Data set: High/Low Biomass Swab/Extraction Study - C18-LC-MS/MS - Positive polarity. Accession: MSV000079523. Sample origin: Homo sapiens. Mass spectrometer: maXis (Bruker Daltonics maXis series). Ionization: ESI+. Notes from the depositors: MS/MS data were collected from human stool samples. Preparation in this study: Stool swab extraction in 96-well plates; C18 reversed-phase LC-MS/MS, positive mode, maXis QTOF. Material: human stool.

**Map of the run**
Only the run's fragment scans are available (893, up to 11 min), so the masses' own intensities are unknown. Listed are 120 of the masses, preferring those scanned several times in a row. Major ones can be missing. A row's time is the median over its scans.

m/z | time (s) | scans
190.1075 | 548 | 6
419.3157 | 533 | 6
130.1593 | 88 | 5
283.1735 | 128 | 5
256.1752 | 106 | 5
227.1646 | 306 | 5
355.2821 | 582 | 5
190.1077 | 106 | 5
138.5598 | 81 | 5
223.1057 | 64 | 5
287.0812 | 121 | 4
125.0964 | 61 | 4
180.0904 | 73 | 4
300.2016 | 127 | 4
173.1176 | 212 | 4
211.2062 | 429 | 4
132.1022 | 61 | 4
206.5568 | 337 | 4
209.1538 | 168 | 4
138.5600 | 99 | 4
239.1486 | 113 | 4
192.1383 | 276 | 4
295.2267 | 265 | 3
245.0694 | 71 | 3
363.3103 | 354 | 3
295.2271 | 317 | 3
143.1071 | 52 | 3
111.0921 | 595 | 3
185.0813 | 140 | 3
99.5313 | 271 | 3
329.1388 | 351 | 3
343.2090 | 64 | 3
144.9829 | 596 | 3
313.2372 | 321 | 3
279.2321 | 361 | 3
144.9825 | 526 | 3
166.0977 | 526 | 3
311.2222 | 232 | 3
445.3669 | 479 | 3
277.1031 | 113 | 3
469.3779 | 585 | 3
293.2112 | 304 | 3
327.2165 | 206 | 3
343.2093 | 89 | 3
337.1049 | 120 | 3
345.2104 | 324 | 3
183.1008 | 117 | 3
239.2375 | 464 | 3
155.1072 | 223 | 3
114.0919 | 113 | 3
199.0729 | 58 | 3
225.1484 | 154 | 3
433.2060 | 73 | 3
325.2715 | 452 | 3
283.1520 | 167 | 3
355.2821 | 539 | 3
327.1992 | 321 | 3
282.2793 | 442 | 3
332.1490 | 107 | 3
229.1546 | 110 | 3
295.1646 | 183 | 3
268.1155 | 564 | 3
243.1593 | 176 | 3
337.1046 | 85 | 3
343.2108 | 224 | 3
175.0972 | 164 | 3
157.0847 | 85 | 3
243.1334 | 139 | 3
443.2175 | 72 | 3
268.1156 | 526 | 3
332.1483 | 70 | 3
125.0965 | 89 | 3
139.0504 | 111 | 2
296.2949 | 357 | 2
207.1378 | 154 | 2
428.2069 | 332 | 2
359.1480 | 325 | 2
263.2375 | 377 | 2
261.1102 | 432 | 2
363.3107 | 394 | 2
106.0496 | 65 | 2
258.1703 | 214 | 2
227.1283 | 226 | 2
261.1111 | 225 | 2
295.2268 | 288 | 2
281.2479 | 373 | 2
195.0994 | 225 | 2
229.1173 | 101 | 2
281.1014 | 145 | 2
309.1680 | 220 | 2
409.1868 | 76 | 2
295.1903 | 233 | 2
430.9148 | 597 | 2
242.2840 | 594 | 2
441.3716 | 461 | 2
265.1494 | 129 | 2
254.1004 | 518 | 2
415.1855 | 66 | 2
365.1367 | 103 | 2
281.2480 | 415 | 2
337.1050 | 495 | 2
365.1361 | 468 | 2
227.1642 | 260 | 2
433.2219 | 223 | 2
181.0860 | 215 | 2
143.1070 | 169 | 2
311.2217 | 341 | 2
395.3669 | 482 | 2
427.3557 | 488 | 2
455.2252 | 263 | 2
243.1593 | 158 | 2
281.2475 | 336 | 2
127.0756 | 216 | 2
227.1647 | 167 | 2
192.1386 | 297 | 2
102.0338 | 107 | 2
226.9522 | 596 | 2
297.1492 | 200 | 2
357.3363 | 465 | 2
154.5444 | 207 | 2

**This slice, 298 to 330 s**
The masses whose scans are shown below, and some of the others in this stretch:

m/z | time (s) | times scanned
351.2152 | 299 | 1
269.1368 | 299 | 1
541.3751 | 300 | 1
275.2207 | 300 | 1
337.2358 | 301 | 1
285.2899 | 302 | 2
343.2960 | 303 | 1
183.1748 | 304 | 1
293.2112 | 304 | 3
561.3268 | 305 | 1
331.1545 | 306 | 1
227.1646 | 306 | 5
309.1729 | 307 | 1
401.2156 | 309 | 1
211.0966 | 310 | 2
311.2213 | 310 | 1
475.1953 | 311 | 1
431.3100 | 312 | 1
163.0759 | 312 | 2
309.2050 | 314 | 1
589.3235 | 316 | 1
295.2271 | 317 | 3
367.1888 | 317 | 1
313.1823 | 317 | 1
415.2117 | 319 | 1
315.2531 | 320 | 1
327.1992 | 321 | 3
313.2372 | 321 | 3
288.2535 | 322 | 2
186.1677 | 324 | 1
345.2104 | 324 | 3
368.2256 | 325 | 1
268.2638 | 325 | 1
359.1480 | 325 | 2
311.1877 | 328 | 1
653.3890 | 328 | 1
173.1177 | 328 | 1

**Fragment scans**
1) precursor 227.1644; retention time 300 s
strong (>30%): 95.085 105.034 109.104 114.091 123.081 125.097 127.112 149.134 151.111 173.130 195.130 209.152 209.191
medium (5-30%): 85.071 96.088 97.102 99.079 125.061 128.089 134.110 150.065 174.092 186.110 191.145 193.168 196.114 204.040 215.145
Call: The ion is C13H23O3+. Some main peaks are unassigned, so the spectrum may be mixed.

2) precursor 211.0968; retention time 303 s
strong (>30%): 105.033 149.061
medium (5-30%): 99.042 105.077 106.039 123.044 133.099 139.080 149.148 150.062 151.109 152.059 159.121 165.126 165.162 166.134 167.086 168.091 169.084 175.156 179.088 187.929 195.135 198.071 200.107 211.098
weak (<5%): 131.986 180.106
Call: C11H15O4+; most likely C11H14O4 as [M+H]+. No structure assigned. Confidence 0.82.
Peaks:
m/z 105.033 C7H5O+
m/z 123.044 C7H7O2+ loss of C4H8O2
m/z 149.061 C9H9O2+ loss of C2H6O2
m/z 211.098 C11H15O4+ precursor
Structure candidates for C11H14O4 [M+H]+, most likely first:
2-(2-Hydroxyethoxy)ethyl benzoate, O=C(OCCOCCO)c1ccccc1: 10%
something else: 90%

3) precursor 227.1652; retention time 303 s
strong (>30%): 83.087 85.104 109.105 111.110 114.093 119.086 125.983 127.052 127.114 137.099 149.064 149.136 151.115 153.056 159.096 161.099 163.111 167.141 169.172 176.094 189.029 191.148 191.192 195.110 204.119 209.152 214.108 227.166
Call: Ion formula probably C13H23O3+. Some main peaks are unassigned, so the spectrum may be mixed.

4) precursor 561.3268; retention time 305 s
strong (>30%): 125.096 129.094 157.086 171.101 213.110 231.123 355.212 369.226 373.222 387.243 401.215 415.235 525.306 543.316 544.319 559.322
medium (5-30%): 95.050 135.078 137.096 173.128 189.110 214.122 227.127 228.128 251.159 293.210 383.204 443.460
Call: Ion formula probably C28H49O11+.
Peaks:
m/z 95.050 C6H7O+
m/z 125.096 C8H13O+
m/z 137.096 C9H13O+
m/z 157.086 C8H13O3+
m/z 171.101 C9H15O3+
m/z 227.127 C12H19O4+
m/z 231.123 C11H19O5+
m/z 293.210 C18H29O3+
m/z 355.212 C19H31O6+
m/z 369.226 C20H33O6+
m/z 373.222 C19H33O7+
m/z 383.204 C20H31O7+
m/z 401.215 C20H33O8+
m/z 415.235 C21H35O8+
m/z 525.306 C28H45O9+ loss of 2 H2O
m/z 543.316 C28H47O10+ loss of H2O

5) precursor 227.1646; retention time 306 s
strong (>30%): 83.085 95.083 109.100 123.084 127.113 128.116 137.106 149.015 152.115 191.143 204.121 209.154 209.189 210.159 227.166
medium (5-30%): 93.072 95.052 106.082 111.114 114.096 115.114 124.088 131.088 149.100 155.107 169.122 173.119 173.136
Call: The ion is C13H23O3+. Some main peaks are unassigned, so the spectrum may be mixed.

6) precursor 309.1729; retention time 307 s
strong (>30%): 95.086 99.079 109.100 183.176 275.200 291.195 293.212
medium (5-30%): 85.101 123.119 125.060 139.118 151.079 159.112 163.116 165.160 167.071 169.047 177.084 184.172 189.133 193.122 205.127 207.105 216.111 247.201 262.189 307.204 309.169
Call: Ion formula probably C14H29O5S+. Some main peaks are unassigned, so the spectrum may be mixed.

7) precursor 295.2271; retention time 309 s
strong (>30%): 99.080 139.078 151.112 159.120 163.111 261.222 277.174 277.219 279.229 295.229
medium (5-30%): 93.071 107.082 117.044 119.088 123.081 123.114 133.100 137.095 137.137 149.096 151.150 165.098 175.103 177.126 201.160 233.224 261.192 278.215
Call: The ion is C18H31O3+.

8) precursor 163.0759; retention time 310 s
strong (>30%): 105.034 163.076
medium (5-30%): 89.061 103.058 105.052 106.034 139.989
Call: C10H11O2+; most likely C10H10O2 as [M+H]+. No structure assigned. Confidence 0.97.
Peaks:
m/z 105.034 C7H5O+ loss of C3H6O
m/z 163.076 C10H11O2+ precursor
Structure candidates for C10H10O2 [M+H]+, most likely first:
Benzoylacetone, CC(=O)CC(=O)c1ccccc1: 44%
[6-(2-methoxyethenyl)cyclohexa-2,4-dien-1-ylidene]methanone, COC=CC1C=CC=CC1=C=O: 15%
Allyl benzoate, C=CCOC(=O)c1ccccc1: 9%
something else: 32%

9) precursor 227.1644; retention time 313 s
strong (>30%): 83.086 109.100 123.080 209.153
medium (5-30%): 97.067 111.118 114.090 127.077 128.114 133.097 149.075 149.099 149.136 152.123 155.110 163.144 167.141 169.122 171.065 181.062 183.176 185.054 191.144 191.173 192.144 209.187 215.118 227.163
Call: The ion is C13H23O3+.

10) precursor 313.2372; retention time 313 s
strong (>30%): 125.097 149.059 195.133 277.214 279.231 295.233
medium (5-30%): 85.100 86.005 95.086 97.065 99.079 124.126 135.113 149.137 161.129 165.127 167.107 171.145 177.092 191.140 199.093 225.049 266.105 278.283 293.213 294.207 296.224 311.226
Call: Ion formula probably C18H33O4+. Some main peaks are unassigned, so the spectrum may be mixed.

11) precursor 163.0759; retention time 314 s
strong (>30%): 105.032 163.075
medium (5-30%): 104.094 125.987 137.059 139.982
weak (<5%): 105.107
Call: Ion formula probably C10H11O2+. Confidence 0.73.
Peaks:
m/z 105.032 C7H5O+ loss of C3H6O
m/z 137.059 C8H9O2+ loss of C2H2
m/z 163.075 C10H11O2+ precursor
Structure candidates for C10H10O2 [M+H]+, most likely first:
[6-(2-methoxyethenyl)cyclohexa-2,4-dien-1-ylidene]methanone, COC=CC1C=CC=CC1=C=O: 23%
Benzoylacetone, CC(=O)CC(=O)c1ccccc1: 14%
Allyl benzoate, C=CCOC(=O)c1ccccc1: 11%
something else: 52%

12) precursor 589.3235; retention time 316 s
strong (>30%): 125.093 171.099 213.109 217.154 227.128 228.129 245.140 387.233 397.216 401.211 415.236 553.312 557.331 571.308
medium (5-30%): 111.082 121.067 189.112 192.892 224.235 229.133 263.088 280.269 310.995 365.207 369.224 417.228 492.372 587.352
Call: The ion is C29H49O12+. A better scan would help confirm this. Some main peaks are unassigned, so the spectrum may be mixed.

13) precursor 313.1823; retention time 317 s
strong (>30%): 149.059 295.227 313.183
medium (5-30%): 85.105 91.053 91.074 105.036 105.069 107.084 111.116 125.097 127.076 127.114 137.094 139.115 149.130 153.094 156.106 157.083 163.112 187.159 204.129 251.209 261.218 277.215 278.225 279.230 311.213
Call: Low-mass fragments fit 125.097 C8H13O+, 111.116 C8H15+, 91.074 C4H11O2+.

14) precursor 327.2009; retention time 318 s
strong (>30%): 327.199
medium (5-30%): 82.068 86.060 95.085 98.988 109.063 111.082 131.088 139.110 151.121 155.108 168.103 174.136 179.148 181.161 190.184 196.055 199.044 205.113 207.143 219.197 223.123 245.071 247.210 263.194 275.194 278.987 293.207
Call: Ion formula probably C14H31O8+. This spectrum alone may not be enough to confirm it. Some main peaks are unassigned, so the spectrum may be mixed.

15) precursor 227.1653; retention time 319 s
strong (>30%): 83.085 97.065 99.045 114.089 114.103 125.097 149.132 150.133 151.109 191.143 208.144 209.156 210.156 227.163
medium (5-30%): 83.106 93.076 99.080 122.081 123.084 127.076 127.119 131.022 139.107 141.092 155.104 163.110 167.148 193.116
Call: Ion formula probably C13H23O3+.

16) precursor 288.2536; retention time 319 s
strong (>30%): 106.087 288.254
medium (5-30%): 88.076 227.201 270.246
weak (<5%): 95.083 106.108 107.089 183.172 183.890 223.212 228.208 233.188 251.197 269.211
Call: Lauryl diethanolamide, CCCCCCCCCCCC(=O)N(CCO)CCO or a close isomer (C16H33NO3, [M+H]+). Confidence 0.95. Likely class: Fatty Acyls.
Peaks:
m/z 88.076 C4H10NO+
m/z 106.087 C4H12NO2+
m/z 227.201 C14H27O2+ loss of C2H7NO
m/z 270.246 C16H32NO2+ loss of H2O
m/z 288.254 C16H34NO3+ precursor
Structure candidates for C16H33NO3 [M+H]+, most likely first:
Lauryl diethanolamide, CCCCCCCCCCCC(=O)N(CCO)CCO: 15%
something else: 85%

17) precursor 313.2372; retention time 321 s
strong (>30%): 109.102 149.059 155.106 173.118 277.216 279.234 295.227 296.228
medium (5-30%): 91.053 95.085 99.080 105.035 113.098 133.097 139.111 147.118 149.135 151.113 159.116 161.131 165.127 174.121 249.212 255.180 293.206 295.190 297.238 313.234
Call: Likely the lipid FA 18:2;O2 (C18H32O4, [M+H]+). Confidence 0.80.
Peaks:
m/z 91.053 C7H7+
m/z 95.085 C7H11+
m/z 99.080 C6H11O+
m/z 105.035 C7H5O+
m/z 109.102 C8H13+
m/z 139.111 C9H15O+
m/z 147.118 C11H15+
m/z 149.059 C9H9O2+
m/z 151.113 C10H15O+
m/z 155.106 C9H15O2+
m/z 159.116 C12H15+
m/z 161.131 C12H17+
m/z 165.127 C11H17O+
m/z 173.118 C9H17O3+
m/z 277.216 C18H29O2+ loss of 2 H2O
m/z 295.227 C18H31O3+ loss of H2O
m/z 313.234 C18H33O4+ precursor

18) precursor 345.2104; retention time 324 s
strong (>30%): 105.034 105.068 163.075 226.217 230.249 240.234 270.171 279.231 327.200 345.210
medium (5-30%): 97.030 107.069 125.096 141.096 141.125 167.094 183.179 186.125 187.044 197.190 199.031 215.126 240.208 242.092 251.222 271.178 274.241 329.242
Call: Neutral losses: H2O to 327.200. Low-mass fragments fit 107.069 C4H11O3+, 97.030 C5H5O2+.

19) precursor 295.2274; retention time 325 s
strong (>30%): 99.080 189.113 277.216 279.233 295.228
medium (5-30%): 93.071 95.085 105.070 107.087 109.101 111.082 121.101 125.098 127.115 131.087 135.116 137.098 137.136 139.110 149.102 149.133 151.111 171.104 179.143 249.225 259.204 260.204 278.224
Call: The ion is C18H31O3+. Confidence 1.00.
Peaks:
m/z 93.071 C7H9+
m/z 95.085 C7H11+
m/z 99.080 C6H11O+
m/z 105.070 C8H9+
m/z 107.087 C8H11+
m/z 109.101 C8H13+
m/z 111.082 C7H11O+
m/z 121.101 C9H13+
m/z 135.116 C10H15+
m/z 137.098 C9H13O+
m/z 139.110 C9H15O+
m/z 149.133 C11H17+
m/z 151.111 C10H15O+
m/z 179.143 C12H19O+
m/z 259.204 C18H27O+ loss of 2 H2O
m/z 277.216 C18H29O2+ loss of H2O
m/z 295.228 C18H31O3+ precursor

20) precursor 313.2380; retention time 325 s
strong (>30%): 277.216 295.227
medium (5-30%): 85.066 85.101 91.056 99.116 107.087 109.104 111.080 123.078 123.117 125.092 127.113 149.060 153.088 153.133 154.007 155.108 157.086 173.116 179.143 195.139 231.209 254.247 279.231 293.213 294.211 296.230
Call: C18H33O4+; most likely C18H32O4 as [M+H]+. No structure assigned. Confidence 0.77.
Peaks:
m/z 85.066 C5H9O+
m/z 85.101 C6H13+
m/z 91.056 C7H7+
m/z 99.116 C7H15+
m/z 107.087 C8H11+
m/z 111.080 C7H11O+
m/z 123.117 C9H15+
m/z 127.113 C8H15O+
m/z 149.060 C9H9O2+
m/z 155.108 C9H15O2+
m/z 157.086 C8H13O3+
m/z 173.116 C9H17O3+
m/z 179.143 C12H19O+
m/z 195.139 C12H19O2+
m/z 231.209 C17H27+
m/z 277.216 C18H29O2+ loss of 2 H2O
m/z 295.227 C18H31O3+ loss of H2O

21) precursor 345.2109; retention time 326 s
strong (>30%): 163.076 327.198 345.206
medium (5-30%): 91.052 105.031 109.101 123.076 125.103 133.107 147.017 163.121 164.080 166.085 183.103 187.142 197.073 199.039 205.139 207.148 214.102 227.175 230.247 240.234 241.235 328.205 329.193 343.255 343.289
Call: Neutral losses: H2O to 327.198.

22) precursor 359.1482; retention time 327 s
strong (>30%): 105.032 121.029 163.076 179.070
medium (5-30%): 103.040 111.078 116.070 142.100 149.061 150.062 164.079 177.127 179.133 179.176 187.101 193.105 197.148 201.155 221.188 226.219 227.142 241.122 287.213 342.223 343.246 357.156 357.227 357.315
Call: C20H23O6+; most likely C20H22O6 as [M+H]+. No structure assigned. Confidence 0.83.
Peaks:
m/z 103.040 C4H7O3+
m/z 105.032 C7H5O+
m/z 121.029 C7H5O2+
m/z 149.061 C9H9O2+
m/z 163.076 C10H11O2+
m/z 177.127 C12H17O+
m/z 179.070 C10H11O3+
m/z 227.142 C16H19O+
m/z 241.122 C16H17O2+

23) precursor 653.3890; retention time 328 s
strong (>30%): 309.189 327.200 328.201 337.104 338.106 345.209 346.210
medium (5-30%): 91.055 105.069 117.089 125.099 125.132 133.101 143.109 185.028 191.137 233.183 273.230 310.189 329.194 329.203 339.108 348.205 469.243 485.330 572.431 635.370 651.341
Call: Ion formula probably C35H57O11+. Confidence 0.59.
Peaks:
m/z 91.055 C7H7+
m/z 105.069 C8H9+
m/z 125.132 C9H17+
m/z 133.101 C10H13+
m/z 185.028 C4H9O8+
m/z 309.189 C14H29O7+
m/z 327.200 C14H31O8+
m/z 329.194 C17H29O6+
m/z 345.209 C21H29O4+
m/z 469.243 C24H37O9+

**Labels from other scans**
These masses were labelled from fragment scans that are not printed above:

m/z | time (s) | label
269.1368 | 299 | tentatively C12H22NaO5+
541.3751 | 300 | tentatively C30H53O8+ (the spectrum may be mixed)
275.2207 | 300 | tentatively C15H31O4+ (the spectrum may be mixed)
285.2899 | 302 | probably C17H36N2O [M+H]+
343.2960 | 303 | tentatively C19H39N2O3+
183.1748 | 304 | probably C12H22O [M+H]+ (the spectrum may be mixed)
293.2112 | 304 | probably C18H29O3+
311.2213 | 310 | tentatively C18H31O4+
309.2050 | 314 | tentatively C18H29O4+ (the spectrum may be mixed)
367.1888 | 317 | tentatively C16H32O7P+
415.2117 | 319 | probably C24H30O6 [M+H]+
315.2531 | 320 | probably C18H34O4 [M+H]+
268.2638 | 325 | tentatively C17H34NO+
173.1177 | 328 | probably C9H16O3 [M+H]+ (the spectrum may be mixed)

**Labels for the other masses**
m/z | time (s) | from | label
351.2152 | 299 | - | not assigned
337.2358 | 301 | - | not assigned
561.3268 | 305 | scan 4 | tentatively C28H49O11+
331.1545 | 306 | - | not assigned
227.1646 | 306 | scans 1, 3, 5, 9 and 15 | probably C13H23O3+ (the spectrum may be mixed)
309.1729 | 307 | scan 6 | tentatively C14H29O5S+ (the spectrum may be mixed)
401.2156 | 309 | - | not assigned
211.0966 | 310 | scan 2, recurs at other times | probably C11H14O4 [M+H]+ (perhaps background, or a peak's tail)
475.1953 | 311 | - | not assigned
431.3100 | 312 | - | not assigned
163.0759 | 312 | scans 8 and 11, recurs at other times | probably C10H10O2 [M+H]+ (perhaps background, or a peak's tail)
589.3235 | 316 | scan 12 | probably C29H49O12+ (the spectrum may be mixed)
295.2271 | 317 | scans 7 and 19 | probably C18H31O3+
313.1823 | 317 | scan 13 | not assigned
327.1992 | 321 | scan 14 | tentatively C14H31O8+ (the spectrum may be mixed)
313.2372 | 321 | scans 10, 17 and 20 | likely FA 18:2;O2, C18H32O4 [M+H]+
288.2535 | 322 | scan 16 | Lauryl diethanolamide or an isomer, C16H33NO3 [M+H]+, usually a lab contaminant
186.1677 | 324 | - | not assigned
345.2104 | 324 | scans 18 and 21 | not assigned
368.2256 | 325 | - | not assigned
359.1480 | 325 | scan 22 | probably C20H22O6 [M+H]+
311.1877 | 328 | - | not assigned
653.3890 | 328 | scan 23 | tentatively C35H57O11+